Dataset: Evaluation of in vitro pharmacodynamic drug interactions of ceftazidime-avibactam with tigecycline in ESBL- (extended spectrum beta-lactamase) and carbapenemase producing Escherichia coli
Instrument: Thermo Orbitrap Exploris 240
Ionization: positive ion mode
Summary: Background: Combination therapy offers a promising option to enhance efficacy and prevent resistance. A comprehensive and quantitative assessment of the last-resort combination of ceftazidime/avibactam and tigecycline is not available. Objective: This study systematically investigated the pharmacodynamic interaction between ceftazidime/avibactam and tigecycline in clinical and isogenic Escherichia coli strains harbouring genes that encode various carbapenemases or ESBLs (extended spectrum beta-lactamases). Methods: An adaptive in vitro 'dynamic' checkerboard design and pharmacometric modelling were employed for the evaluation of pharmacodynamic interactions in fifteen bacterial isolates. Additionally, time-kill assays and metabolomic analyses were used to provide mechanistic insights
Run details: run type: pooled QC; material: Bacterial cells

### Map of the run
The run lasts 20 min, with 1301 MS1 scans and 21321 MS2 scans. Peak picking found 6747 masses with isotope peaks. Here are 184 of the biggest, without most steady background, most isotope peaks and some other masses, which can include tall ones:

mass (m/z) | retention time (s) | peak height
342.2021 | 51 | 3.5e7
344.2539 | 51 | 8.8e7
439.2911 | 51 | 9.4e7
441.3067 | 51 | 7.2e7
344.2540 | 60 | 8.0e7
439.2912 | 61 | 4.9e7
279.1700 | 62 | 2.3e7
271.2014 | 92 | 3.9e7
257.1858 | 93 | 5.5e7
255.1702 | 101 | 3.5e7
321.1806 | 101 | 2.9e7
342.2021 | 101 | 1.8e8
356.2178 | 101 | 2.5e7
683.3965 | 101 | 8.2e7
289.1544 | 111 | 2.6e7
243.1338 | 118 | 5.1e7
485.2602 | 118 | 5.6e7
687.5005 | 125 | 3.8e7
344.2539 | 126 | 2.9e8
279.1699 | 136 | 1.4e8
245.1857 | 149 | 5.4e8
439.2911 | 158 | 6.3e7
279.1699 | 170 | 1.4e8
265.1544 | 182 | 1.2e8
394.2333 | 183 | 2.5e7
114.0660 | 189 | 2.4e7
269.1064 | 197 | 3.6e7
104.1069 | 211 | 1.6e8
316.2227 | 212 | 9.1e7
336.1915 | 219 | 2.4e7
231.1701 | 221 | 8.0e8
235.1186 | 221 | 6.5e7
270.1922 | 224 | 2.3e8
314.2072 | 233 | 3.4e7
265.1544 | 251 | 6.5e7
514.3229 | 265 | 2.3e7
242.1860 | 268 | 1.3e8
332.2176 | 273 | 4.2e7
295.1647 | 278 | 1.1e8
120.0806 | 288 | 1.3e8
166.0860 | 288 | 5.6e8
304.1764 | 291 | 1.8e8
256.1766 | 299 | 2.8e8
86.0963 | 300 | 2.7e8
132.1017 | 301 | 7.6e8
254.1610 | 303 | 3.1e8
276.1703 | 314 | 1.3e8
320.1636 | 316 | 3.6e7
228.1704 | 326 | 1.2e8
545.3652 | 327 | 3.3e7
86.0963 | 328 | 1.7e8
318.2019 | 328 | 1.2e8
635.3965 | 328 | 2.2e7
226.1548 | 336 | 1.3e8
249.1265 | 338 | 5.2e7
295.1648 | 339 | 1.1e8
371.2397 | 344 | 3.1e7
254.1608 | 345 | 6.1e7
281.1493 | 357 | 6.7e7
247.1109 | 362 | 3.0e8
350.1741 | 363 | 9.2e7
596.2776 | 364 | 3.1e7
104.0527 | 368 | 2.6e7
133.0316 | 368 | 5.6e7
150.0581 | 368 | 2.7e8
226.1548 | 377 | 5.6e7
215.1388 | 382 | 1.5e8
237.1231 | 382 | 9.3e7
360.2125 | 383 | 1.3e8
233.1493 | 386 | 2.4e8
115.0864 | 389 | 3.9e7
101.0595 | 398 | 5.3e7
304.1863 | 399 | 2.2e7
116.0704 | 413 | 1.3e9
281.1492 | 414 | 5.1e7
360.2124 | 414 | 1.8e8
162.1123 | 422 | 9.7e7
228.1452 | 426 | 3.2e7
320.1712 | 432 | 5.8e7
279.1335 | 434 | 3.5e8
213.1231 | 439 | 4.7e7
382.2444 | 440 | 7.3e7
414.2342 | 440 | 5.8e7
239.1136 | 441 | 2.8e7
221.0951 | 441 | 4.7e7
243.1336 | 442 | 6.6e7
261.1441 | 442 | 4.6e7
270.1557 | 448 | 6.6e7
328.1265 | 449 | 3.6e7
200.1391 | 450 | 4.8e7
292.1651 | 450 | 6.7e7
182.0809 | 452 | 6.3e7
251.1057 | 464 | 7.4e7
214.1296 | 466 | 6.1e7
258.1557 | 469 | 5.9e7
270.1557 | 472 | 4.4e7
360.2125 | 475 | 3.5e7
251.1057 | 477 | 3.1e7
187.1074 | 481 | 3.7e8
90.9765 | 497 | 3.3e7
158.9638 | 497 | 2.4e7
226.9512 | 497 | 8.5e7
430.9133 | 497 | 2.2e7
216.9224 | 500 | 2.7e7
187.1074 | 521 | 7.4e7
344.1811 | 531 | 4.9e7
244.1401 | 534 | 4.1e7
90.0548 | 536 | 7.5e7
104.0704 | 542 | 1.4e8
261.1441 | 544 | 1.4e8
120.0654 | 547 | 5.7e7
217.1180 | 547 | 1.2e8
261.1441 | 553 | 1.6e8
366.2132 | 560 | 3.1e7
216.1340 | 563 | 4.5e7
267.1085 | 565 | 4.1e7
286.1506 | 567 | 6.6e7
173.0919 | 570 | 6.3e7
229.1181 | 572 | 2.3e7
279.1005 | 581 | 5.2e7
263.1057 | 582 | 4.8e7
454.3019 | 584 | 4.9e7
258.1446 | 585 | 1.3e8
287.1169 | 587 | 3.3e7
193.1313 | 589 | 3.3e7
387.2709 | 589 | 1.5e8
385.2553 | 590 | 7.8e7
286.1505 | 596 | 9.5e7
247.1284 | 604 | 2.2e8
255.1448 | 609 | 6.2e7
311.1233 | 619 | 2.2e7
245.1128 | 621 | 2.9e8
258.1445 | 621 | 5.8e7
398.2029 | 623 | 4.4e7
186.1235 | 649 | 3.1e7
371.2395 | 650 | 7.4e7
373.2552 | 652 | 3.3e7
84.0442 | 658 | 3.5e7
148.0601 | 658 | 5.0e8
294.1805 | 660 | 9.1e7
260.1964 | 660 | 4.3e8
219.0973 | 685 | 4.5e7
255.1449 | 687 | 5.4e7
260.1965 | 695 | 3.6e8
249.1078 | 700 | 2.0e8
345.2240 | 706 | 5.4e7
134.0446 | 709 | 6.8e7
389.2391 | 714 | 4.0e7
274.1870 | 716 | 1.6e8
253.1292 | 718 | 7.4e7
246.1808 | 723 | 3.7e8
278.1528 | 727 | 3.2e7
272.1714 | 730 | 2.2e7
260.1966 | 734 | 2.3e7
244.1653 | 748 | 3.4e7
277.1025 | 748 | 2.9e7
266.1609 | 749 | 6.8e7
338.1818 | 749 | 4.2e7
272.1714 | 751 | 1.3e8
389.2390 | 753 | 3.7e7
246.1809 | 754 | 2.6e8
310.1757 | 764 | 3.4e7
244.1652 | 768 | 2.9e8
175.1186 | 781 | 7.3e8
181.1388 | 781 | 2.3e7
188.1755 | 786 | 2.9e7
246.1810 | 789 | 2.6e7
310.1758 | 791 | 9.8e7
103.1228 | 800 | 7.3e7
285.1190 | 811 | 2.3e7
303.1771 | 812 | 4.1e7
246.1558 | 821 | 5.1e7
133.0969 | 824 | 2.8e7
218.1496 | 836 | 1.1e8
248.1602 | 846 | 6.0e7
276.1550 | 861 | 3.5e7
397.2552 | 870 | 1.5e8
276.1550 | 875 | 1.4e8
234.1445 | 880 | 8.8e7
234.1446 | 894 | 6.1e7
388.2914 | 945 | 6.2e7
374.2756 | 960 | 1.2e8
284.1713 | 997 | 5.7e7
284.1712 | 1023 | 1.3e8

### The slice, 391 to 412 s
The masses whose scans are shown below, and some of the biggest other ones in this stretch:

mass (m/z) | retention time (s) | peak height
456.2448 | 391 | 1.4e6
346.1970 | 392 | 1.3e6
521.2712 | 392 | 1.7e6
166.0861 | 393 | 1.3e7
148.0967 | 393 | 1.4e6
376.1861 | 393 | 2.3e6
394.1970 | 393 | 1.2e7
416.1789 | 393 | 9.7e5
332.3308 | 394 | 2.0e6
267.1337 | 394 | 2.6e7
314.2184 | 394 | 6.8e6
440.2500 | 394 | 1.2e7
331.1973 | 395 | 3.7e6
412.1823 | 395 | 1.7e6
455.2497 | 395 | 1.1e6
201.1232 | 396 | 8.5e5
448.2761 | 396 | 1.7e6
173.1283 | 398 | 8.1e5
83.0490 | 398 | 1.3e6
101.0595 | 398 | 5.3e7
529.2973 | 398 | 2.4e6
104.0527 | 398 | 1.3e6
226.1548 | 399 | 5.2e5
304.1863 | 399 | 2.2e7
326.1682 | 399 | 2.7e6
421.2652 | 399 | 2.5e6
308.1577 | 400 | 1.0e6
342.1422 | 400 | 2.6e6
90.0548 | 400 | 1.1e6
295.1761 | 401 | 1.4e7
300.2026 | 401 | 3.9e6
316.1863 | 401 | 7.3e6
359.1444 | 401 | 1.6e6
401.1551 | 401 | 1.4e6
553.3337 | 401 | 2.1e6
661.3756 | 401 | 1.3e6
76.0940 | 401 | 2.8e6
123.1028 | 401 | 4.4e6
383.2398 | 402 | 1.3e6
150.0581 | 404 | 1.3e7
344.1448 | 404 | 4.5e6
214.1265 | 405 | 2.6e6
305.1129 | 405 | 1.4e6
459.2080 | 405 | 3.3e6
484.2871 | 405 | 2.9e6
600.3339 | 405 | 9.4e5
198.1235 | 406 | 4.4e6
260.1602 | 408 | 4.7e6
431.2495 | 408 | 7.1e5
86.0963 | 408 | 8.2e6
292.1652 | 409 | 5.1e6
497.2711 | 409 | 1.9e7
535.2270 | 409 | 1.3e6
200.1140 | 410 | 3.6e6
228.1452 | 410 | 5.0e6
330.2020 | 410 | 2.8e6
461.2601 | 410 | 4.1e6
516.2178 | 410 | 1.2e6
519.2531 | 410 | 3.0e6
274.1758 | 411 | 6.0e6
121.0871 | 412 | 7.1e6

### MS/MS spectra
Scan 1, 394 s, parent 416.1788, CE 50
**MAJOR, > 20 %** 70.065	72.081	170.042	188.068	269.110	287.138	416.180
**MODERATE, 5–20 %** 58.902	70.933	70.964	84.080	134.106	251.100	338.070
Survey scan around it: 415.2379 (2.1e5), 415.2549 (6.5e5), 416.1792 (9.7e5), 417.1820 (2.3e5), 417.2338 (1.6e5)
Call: Likely Glu-Val-Phe, CC(C)C(NC(=O)C(N)CCC(=O)O)C(=O)NC(Cc1ccccc1)C(=O)O or a close isomer (C19H27N3O6, [M+Na]+). Confidence 0.77.
Peaks:
m/z 70.065 C4H8N+
m/z 72.081 C4H10N+
m/z 84.080 C5H10N+
m/z 170.042 C5H9NNaO4+
m/z 188.068 C9H11NNaO2+
m/z 251.100 C10H16N2NaO4+
m/z 269.110 C10H18N2NaO5+
m/z 287.138 C16H19N2O3+
m/z 416.180 C19H27N3NaO6+ precursor

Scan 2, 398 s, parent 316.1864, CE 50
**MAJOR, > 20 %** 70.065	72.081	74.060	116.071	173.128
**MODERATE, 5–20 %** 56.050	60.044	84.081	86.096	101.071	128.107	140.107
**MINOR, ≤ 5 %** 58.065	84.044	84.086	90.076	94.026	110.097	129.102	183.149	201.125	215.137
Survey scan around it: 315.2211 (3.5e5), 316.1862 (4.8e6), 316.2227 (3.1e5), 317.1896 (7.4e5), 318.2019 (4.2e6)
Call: Likely formula C14H25N3O5 ([M+H]+, ion C14H26N3O5+). Confidence 1.00. Class: Carboxylic acids and derivatives.
Ranked candidates for C14H25N3O5 [M+H]+:
Thr-Val-Pro, CC(C)C(NC(=O)C(N)C(C)O)C(=O)N1CCCC1C(=O)O 0.20
none of these 0.80
Peaks:
m/z 56.050 C3H6N+
m/z 60.044 C2H6NO+
m/z 70.065 C4H8N+
m/z 72.081 C4H10N+
m/z 74.060 C3H8NO+
m/z 84.081 C5H10N+
m/z 86.096 C5H12N+
m/z 101.071 C4H9N2O+
m/z 116.071 C5H10NO2+
m/z 128.107 C7H14NO+
m/z 140.107 C8H14NO+
m/z 173.128 C8H17N2O2+

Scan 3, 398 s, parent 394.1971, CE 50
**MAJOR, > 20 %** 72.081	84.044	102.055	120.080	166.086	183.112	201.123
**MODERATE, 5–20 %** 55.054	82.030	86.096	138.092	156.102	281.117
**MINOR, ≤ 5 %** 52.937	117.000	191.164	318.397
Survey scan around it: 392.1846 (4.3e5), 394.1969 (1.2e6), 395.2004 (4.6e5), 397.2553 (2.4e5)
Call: Elutes with scan 1, and the two masses fit one molecule, C19H27N3O6, as [M+Na]+ there and [M+H]+ here. [M+H]+ of C19H27N3O6. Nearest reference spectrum Glu-Val-Phe, CC(C)C(NC(=O)C(N)CCC(=O)O)C(=O)NC(Cc1ccccc1)C(=O)O; the fit is partial, so an isomer is as likely.
Peaks:
m/z 55.054 C4H7+
m/z 72.081 C4H10N+
m/z 84.044 C4H6NO+
m/z 86.096 C5H12N+
m/z 102.055 C4H8NO2+
m/z 120.080 C8H10N+
m/z 138.092 C8H12NO+
m/z 156.102 C8H14NO2+
m/z 166.086 C9H12NO2+
m/z 183.112 C9H15N2O2+
m/z 201.123 C9H17N2O3+

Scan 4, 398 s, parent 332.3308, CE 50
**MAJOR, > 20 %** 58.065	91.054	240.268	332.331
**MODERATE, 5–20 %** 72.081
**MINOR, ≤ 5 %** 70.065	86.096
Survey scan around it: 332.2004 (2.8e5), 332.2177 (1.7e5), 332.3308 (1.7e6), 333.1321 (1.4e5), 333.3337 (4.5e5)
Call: Ion formula C23H42N+; adduct and structure open. Confidence 1.00. Class: Benzene and substituted derivatives.
Peaks:
m/z 58.065 C3H8N+
m/z 72.081 C4H10N+
m/z 91.054 C7H7+
m/z 240.268 C16H34N+ (C7H8 lost)
m/z 332.331 C23H42N+ precursor

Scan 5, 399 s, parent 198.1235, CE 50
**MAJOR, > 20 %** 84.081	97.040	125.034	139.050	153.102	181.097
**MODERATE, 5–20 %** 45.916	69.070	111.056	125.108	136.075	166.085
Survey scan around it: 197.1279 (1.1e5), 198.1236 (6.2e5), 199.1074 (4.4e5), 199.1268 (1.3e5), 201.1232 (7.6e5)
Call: Ion formula C9H16N3O2+; adduct and structure open. Confidence 0.99.
Peaks:
m/z 69.070 C5H9+
m/z 84.081 C5H10N+
m/z 97.040 C4H5N2O+
m/z 111.056 C5H7N2O+ (C4H9NO lost)
m/z 125.034 C5H5N2O2+ (C4H11N lost)
m/z 136.075 C8H10NO+ (CH6N2O lost)
m/z 139.050 C6H7N2O2+ (C3H9N lost)
m/z 153.102 C8H13N2O+ (CH3NO lost)
m/z 181.097 C9H13N2O2+ (NH3 lost)

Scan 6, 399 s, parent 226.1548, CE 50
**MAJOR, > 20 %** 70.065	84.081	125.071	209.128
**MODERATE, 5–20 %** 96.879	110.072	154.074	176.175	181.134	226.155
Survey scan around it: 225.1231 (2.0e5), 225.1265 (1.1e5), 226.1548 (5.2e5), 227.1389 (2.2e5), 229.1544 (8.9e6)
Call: Likely formula C11H19N3O2 ([M+H]+, ion C11H20N3O2+). Confidence 0.82.
Peaks:
m/z 70.065 C4H8N+
m/z 84.081 C5H10N+
m/z 110.072 C5H8N3+
m/z 125.071 C6H9N2O+
m/z 154.074 C7H10N2O2+•
m/z 209.128 C11H17N2O2+ (NH3 lost)
m/z 226.155 C11H20N3O2+ precursor

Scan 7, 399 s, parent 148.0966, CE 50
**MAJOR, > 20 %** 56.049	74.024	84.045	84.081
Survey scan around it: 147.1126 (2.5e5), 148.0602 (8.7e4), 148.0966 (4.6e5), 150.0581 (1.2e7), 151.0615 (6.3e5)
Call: Ion formula C6H14NO3+; adduct and structure open. Confidence 1.00. Class: Carboxylic acids and derivatives.
Peaks:
m/z 56.049 C3H6N+ (C3H8O3 lost)
m/z 74.024 C2H4NO2+ (C4H10O lost)
m/z 84.045 C4H6NO+
m/z 84.081 C5H10N+ (CH2O2 + H2O lost)

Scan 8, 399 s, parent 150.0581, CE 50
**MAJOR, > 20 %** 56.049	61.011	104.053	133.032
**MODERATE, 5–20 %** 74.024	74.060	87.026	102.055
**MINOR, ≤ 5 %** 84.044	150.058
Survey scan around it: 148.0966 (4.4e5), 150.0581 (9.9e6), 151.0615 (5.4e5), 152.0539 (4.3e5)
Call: [M+H]+, C5H11NO2S, CSCCC(N)C(=O)O, Methionine [level 2].
Peaks:
m/z 56.049 C3H6N+ (C2H6O2S lost)
m/z 61.011 C2H5S+ (C3H7NO2 lost)
m/z 74.024 C2H4NO2+ (C3H8S lost)
m/z 74.060 C3H8NO+ (C2H4OS lost)
m/z 84.044 C4H6NO+
m/z 87.026 C4H7S+ (CH5NO2 lost)
m/z 102.055 C4H8NO2+ (CH4S lost)
m/z 104.053 C4H10NS+ (CH2O2 lost)
m/z 133.032 C5H9O2S+ (NH3 lost)
m/z 150.058 C5H12NO2S+ precursor

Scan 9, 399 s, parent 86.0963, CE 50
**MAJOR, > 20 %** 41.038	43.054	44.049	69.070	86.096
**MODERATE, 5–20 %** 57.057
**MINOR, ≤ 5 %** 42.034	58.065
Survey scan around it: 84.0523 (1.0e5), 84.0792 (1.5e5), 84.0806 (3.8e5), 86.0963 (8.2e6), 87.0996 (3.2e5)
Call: Ion formula C5H12N+; adduct and structure open. May be an in-source fragment. Confidence 1.00.
Peaks:
m/z 41.038 C3H5+ (C2H7N lost)
m/z 42.034 C2H4N+ (C3H8 lost)
m/z 43.054 C3H7+ (C2H5N lost)
m/z 44.049 C2H6N+ (C3H6 lost)
m/z 69.070 C5H9+ (NH3 lost)
m/z 86.096 C5H12N+ precursor

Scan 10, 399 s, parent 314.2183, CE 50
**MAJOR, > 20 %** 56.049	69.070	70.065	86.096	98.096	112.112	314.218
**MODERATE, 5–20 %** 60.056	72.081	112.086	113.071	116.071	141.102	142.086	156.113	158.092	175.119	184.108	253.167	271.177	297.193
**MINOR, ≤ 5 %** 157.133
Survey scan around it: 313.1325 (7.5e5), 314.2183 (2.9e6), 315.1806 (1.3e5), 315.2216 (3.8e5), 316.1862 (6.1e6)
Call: Likely formula C14H27N5O3 ([M+H]+, ion C14H28N5O3+). Confidence 0.82. Class: Carboxylic acids and derivatives.
Peaks:
m/z 56.049 C3H6N+
m/z 69.070 C5H9+
m/z 70.065 C4H8N+
m/z 72.081 C4H10N+
m/z 86.096 C5H12N+
m/z 98.096 C6H12N+
m/z 112.086 C5H10N3+
m/z 112.112 C7H14N+
m/z 113.071 C5H9N2O+
m/z 116.071 C5H10NO2+
m/z 141.102 C7H13N2O+
m/z 142.086 C7H12NO2+
m/z 156.113 C7H14N3O+
m/z 157.133 C8H17N2O+
m/z 158.092 C6H12N3O2+
m/z 175.119 C6H15N4O2+
m/z 184.108 C8H14N3O2+
m/z 271.177 C12H23N4O3+ (C2H5N lost)
m/z 297.193 C14H25N4O3+ (NH3 lost)
m/z 314.218 C14H28N5O3+ precursor

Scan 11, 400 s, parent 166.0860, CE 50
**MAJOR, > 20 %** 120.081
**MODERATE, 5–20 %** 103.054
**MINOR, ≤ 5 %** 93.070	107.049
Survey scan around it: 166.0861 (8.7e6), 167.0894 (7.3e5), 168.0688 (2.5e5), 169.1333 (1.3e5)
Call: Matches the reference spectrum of Phenylalanine. Formula C9H11NO2, ion [M+H]+, structure NC(Cc1ccccc1)C(=O)O.
Peaks:
m/z 93.070 C7H9+ (C2H3NO2 lost)
m/z 103.054 C8H7+ (CH5NO2 lost)
m/z 107.049 C7H7O+ (C2H5NO lost)
m/z 120.081 C8H10N+ (CH2O2 lost)

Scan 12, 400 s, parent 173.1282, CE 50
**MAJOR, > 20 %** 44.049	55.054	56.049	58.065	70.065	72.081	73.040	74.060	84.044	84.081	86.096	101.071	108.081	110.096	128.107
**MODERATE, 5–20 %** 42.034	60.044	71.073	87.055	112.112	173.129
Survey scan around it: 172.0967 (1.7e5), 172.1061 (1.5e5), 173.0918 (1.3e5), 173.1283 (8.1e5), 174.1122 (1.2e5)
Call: Ion formula C8H17N2O2+; adduct and structure open. Confidence 0.99.
Peaks:
m/z 42.034 C2H4N+
m/z 44.049 C2H6N+
m/z 55.054 C4H7+
m/z 56.049 C3H6N+
m/z 58.065 C3H8N+
m/z 60.044 C2H6NO+
m/z 70.065 C4H8N+
m/z 72.081 C4H10N+
m/z 73.040 C2H5N2O+
m/z 74.060 C3H8NO+ (C5H9NO lost)
m/z 84.044 C4H6NO+ (C4H11NO lost)
m/z 84.081 C5H10N+ (C3H7NO2 lost)
m/z 86.096 C5H12N+ (C3H5NO2 lost)
m/z 87.055 C3H7N2O+ (C5H10O lost)
m/z 101.071 C4H9N2O+ (C4H8O lost)
m/z 108.081 C7H10N+
m/z 110.096 C7H12N+ (CH5NO2 lost)
m/z 112.112 C7H14N+ (CH3NO2 lost)
m/z 128.107 C7H14NO+ (CH3NO lost)
m/z 173.129 C8H17N2O2+ precursor

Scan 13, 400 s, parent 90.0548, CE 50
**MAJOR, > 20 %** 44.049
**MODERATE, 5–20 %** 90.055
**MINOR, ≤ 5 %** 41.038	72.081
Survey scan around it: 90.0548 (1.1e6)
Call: Ion formula C3H8NO2+; adduct and structure open. May be an in-source fragment. Confidence 1.00.
Peaks:
m/z 44.049 C2H6N+ (CH2O2 lost)
m/z 90.055 C3H8NO2+ precursor

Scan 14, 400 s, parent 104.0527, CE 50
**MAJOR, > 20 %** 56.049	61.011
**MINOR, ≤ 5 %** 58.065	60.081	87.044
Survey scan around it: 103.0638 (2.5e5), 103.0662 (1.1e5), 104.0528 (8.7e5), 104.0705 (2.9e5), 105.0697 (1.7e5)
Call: Ion formula C4H10NS+; adduct and structure open. May be an in-source fragment. Confidence 1.00.
Peaks:
m/z 56.049 C3H6N+ (CH4S lost)
m/z 61.011 C2H5S+ (C2H5N lost)

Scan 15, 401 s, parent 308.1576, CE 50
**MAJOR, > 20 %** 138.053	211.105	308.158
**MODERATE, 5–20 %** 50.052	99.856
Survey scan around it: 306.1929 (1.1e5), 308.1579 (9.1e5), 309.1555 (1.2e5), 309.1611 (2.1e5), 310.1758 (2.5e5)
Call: Ion formula C13H23N3NaO4+; adduct and structure open. Confidence 0.93.
Ranked candidates for C13H23N3O4 [M+Na]+:
CC(C)CC(N)C(=O)NCC(=O)N1CCCC1C(=O)O 0.17
Ala-Val-Pro, CC(N)C(=O)NC(C(=O)N1CCCC1C(=O)O)C(C)C 0.08
Gly-Leu-Pro, CC(C)CC(NC(=O)CN)C(=O)N1CCCC1C(=O)O 0.07
Gly-Ile-Pro, CCC(C)C(NC(=O)CN)C(=O)N1CCCC1C(=O)O 0.04
none of these 0.64
Peaks:
m/z 138.053 C5H9NNaO2+
m/z 211.105 C8H16N2NaO3+ (C5H7NO lost)
m/z 308.158 C13H23N3NaO4+ precursor

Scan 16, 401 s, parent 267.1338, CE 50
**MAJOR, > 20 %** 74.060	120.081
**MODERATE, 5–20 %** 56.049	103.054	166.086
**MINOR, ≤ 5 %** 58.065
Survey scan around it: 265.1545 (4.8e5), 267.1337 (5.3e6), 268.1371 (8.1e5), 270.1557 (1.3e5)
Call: [M+H]+ of C13H18N2O4. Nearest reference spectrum H-Thr-Phe-OH, CC(O)C(N)C(=O)NC(Cc1ccccc1)C(=O)O; the fit is partial, so an isomer is as likely.
Peaks:
m/z 56.049 C3H6N+
m/z 58.065 C3H8N+
m/z 74.060 C3H8NO+
m/z 120.081 C8H10N+
m/z 166.086 C9H12NO2+

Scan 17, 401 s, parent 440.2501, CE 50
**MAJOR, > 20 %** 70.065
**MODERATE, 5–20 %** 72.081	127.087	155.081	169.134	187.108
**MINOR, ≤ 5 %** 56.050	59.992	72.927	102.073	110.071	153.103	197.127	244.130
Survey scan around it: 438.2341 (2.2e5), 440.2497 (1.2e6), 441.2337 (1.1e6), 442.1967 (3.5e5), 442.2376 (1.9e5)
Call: Likely formula C20H33N5O6 ([M+H]+, ion C20H34N5O6+). Confidence 0.91. Class: Polypeptides.
Ranked candidates for C20H33N5O6 [M+H]+:
CC(NC(=O)C1CCCN1C(=O)CNC(=O)C(NC(=O)C1CCCN1)C(C)C)C(=O)O (in silico) 0.17
CC(NC(=O)C1CCCN1C(=O)CNC(=O)C1CCCN1C(=O)C(N)C(C)C)C(=O)O (in silico) 0.03
none of these 0.80
Peaks:
m/z 70.065 C4H8N+
m/z 72.081 C4H10N+
m/z 127.087 C6H11N2O+
m/z 155.081 C7H11N2O2+
m/z 169.134 C9H17N2O+
m/z 187.108 C8H15N2O3+

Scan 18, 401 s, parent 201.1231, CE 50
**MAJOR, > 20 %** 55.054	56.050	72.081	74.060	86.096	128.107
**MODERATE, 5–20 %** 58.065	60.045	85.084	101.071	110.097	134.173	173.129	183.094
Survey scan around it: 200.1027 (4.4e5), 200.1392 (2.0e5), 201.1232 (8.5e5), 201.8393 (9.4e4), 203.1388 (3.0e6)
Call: Ion formula C9H17N2O3+; adduct and structure open. Confidence 1.00. Class: Carboxylic acids and derivatives.
Peaks:
m/z 55.054 C4H7+
m/z 56.050 C3H6N+
m/z 58.065 C3H8N+
m/z 60.045 C2H6NO+
m/z 72.081 C4H10N+
m/z 74.060 C3H8NO+
m/z 86.096 C5H12N+
m/z 101.071 C4H9N2O+
m/z 110.097 C7H12N+ (C2H5NO3 lost)
m/z 128.107 C7H14NO+ (C2H3NO2 lost)
m/z 173.129 C8H17N2O2+ (CO lost)

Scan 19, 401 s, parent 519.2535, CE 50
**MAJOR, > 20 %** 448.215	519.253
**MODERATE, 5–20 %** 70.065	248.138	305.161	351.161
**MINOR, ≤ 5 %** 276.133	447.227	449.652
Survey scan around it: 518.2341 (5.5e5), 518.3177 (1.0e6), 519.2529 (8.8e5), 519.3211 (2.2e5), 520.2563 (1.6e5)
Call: Likely formula C22H36N6O7 ([M+Na]+, ion C22H36N6NaO7+). Confidence 0.97. Class: Polypeptides.
Ranked candidates for C22H36N6O7 [M+Na]+:
CC(NC(=O)C1CCCN1C(=O)CNC(=O)C(NC(=O)C1CCCN1C(=O)CN)C(C)C)C(=O)O 0.38
none of these 0.62
Peaks:
m/z 70.065 C4H8N+
m/z 305.161 C15H21N4O3+
m/z 351.161 C11H23N6O7+
m/z 448.215 C19H31N5NaO6+ (C3H5NO lost)
m/z 519.253 C22H36N6NaO7+ precursor

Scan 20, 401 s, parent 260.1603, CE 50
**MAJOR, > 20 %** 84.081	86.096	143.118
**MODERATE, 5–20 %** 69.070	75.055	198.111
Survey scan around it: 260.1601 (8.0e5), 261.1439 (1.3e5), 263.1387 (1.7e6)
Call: Likely formula C11H21N3O4 ([M+H]+, ion C11H22N3O4+). Confidence 0.96.
Ranked candidates for C11H21N3O4 [M+H]+:
Gly-Ile-Ala, CCC(C)C(NC(=O)CN)C(=O)NC(C)C(=O)O 0.22
Gly-Leu-Ala, CC(C)CC(NC(=O)CN)C(=O)NC(C)C(=O)O 0.06
Gly-Ala-Ile, CCC(C)C(NC(=O)C(C)NC(=O)CN)C(=O)O 0.05
none of these 0.67
Peaks:
m/z 69.070 C5H9+
m/z 75.055 C2H7N2O+
m/z 84.081 C5H10N+
m/z 86.096 C5H12N+
m/z 143.118 C7H15N2O+

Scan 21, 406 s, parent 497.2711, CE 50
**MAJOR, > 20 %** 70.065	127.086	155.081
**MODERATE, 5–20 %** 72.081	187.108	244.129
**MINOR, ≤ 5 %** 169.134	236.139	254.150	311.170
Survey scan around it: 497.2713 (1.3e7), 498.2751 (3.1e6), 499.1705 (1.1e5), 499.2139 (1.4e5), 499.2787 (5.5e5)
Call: Appears at about the same time as scan 19, and the two masses fit one molecule, C22H36N6O7, as [M+Na]+ there and [M+H]+ here. Tentatively CC(NC(=O)C1CCCN1C(=O)CNC(=O)C(NC(=O)C1CCCN1C(=O)CN)C(C)C)C(=O)O or a related isomer (C22H36N6O7, [M+H]+). Confidence 0.55.
Peaks:
m/z 70.065 C4H8N+
m/z 72.081 C4H10N+
m/z 127.086 C6H11N2O+
m/z 155.081 C7H11N2O2+
m/z 169.134 C9H17N2O+
m/z 187.108 C8H15N2O3+
m/z 236.139 C12H18N3O2+
m/z 244.129 C10H18N3O4+

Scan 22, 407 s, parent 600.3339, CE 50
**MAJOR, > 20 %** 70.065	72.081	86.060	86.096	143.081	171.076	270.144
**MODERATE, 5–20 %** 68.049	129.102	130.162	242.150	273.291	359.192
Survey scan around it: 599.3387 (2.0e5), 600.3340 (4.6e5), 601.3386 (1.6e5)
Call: Likely formula C26H45N7O9 ([M+H]+, ion C26H46N7O9+). Confidence 0.90.
Peaks:
m/z 68.049 C4H6N+
m/z 70.065 C4H8N+
m/z 72.081 C4H10N+
m/z 86.060 C4H8NO+
m/z 86.096 C5H12N+
m/z 129.102 C6H13N2O+
m/z 143.081 C6H11N2O2+
m/z 171.076 C7H11N2O3+
m/z 242.150 C11H20N3O3+
m/z 270.144 C12H20N3O4+
m/z 359.192 C15H27N4O6+

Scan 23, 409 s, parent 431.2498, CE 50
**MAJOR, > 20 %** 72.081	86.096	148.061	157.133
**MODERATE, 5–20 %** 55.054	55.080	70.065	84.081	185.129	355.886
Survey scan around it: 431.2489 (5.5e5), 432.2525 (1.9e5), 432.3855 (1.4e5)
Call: Likely formula C19H34N4O7 ([M+H]+, ion C19H35N4O7+). Confidence 0.98.
Peaks:
m/z 55.054 C4H7+
m/z 70.065 C4H8N+
m/z 72.081 C4H10N+
m/z 84.081 C5H10N+
m/z 86.096 C5H12N+
m/z 148.061 C5H10NO4+
m/z 157.133 C8H17N2O+
m/z 185.129 C9H17N2O2+

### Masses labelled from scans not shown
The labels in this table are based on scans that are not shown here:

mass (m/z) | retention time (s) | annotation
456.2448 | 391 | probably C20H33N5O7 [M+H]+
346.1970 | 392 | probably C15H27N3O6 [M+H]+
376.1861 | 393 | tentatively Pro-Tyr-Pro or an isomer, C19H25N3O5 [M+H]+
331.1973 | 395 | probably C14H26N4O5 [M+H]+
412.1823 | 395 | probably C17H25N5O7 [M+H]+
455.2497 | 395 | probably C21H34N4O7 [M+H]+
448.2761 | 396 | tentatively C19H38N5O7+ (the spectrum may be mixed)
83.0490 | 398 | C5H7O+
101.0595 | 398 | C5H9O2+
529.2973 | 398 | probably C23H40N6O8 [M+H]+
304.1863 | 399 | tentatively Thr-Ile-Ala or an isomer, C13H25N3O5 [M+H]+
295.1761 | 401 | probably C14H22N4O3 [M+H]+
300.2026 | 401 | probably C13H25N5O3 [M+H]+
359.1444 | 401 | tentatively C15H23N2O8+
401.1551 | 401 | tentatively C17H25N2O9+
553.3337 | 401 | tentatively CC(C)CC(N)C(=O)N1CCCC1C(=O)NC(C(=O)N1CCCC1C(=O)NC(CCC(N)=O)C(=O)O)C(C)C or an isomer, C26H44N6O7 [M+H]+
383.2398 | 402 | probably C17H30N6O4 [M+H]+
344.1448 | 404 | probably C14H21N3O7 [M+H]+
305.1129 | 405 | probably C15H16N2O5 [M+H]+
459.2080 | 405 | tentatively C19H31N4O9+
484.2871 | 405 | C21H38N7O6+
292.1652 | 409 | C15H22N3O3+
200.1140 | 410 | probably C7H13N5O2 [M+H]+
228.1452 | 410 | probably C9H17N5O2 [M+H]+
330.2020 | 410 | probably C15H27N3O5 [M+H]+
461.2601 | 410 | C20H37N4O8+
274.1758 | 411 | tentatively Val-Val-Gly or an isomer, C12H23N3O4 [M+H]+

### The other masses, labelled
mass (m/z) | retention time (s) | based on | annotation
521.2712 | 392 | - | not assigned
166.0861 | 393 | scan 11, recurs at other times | putatively Phenylalanine, C9H11NO2 [M+H]+ (perhaps background, or a peak's tail)
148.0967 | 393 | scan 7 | C6H14NO3+
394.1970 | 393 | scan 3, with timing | probably [M+H]+ of the molecule that gives 416.1789 (likely Glu-Val-Phe or an isomer)
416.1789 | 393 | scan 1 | likely Glu-Val-Phe or an isomer, C19H27N3O6 [M+Na]+
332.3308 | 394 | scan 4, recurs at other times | C23H42N+ (perhaps background, or a peak's tail)
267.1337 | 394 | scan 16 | tentatively H-Thr-Phe-OH or an isomer, C13H18N2O4 [M+H]+
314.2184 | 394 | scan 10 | probably C14H27N5O3 [M+H]+
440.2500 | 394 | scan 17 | probably C20H33N5O6 [M+H]+
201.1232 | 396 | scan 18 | C9H17N2O3+
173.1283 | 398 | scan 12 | C8H17N2O2+
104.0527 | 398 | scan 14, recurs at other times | C4H10NS+ (perhaps background, or a peak's tail)
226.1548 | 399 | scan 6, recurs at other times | probably C11H19N3O2 [M+H]+ (perhaps background, or a peak's tail)
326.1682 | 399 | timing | probably [M+Na]+ of the molecule that gives 304.1863 (tentatively Thr-Ile-Ala or an isomer)
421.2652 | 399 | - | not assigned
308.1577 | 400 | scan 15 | C13H23N3NaO4+
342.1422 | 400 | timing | probably [M+K]+ of the molecule that gives 304.1863 (tentatively Thr-Ile-Ala or an isomer)
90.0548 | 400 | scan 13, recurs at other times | C3H8NO2+ (perhaps background, or a peak's tail)
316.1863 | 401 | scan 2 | probably C14H25N3O5 [M+H]+
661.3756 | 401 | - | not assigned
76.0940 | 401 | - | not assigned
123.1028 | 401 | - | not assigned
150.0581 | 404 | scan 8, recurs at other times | putatively Methionine, C5H11NO2S [M+H]+ (perhaps background, or a peak's tail)
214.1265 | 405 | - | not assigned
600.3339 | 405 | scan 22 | probably C26H45N7O9 [M+H]+
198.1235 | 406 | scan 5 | C9H16N3O2+
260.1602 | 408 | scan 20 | probably C11H21N3O4 [M+H]+
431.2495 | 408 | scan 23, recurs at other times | probably C19H34N4O7 [M+H]+ (perhaps background, or a peak's tail)
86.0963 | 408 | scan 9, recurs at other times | C5H12N+ (perhaps background, or a peak's tail)
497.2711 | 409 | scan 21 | tentatively CC(NC(=O)C1CCCN1C(=O)CNC(=O)C(NC(=O)C1CCCN1C(=O)CN)C(C)C)C(=O)O or an isomer, C22H36N6O7 [M+H]+
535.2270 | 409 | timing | probably [M+K]+ of the molecule that gives 497.2711 (C22H36N6O7)
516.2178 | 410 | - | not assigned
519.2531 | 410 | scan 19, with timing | probably [M+Na]+ of the molecule that gives 497.2711 (C22H36N6O7)
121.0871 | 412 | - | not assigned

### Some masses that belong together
- At 393 s, 2 masses probably come from one molecule, likely Glu-Val-Phe or an isomer (C19H27N3O6): 416.1789 [M+Na]+ and 394.1970 [M+H]+.
- At 399 s, 3 masses probably come from one molecule, tentatively Thr-Ile-Ala or an isomer (C13H25N3O5): 304.1863 [M+H]+, 326.1682 [M+Na]+ and 342.1422 [M+K]+.
- At 409 s, 3 masses probably come from one molecule, tentatively CC(NC(=O)C1CCCN1C(=O)CNC(=O)C(NC(=O)C1CCCN1C(=O)CN)C(C)C)C(=O)O or an isomer (C22H36N6O7): 497.2711 [M+H]+, 519.2531 [M+Na]+ and 535.2270 [M+K]+.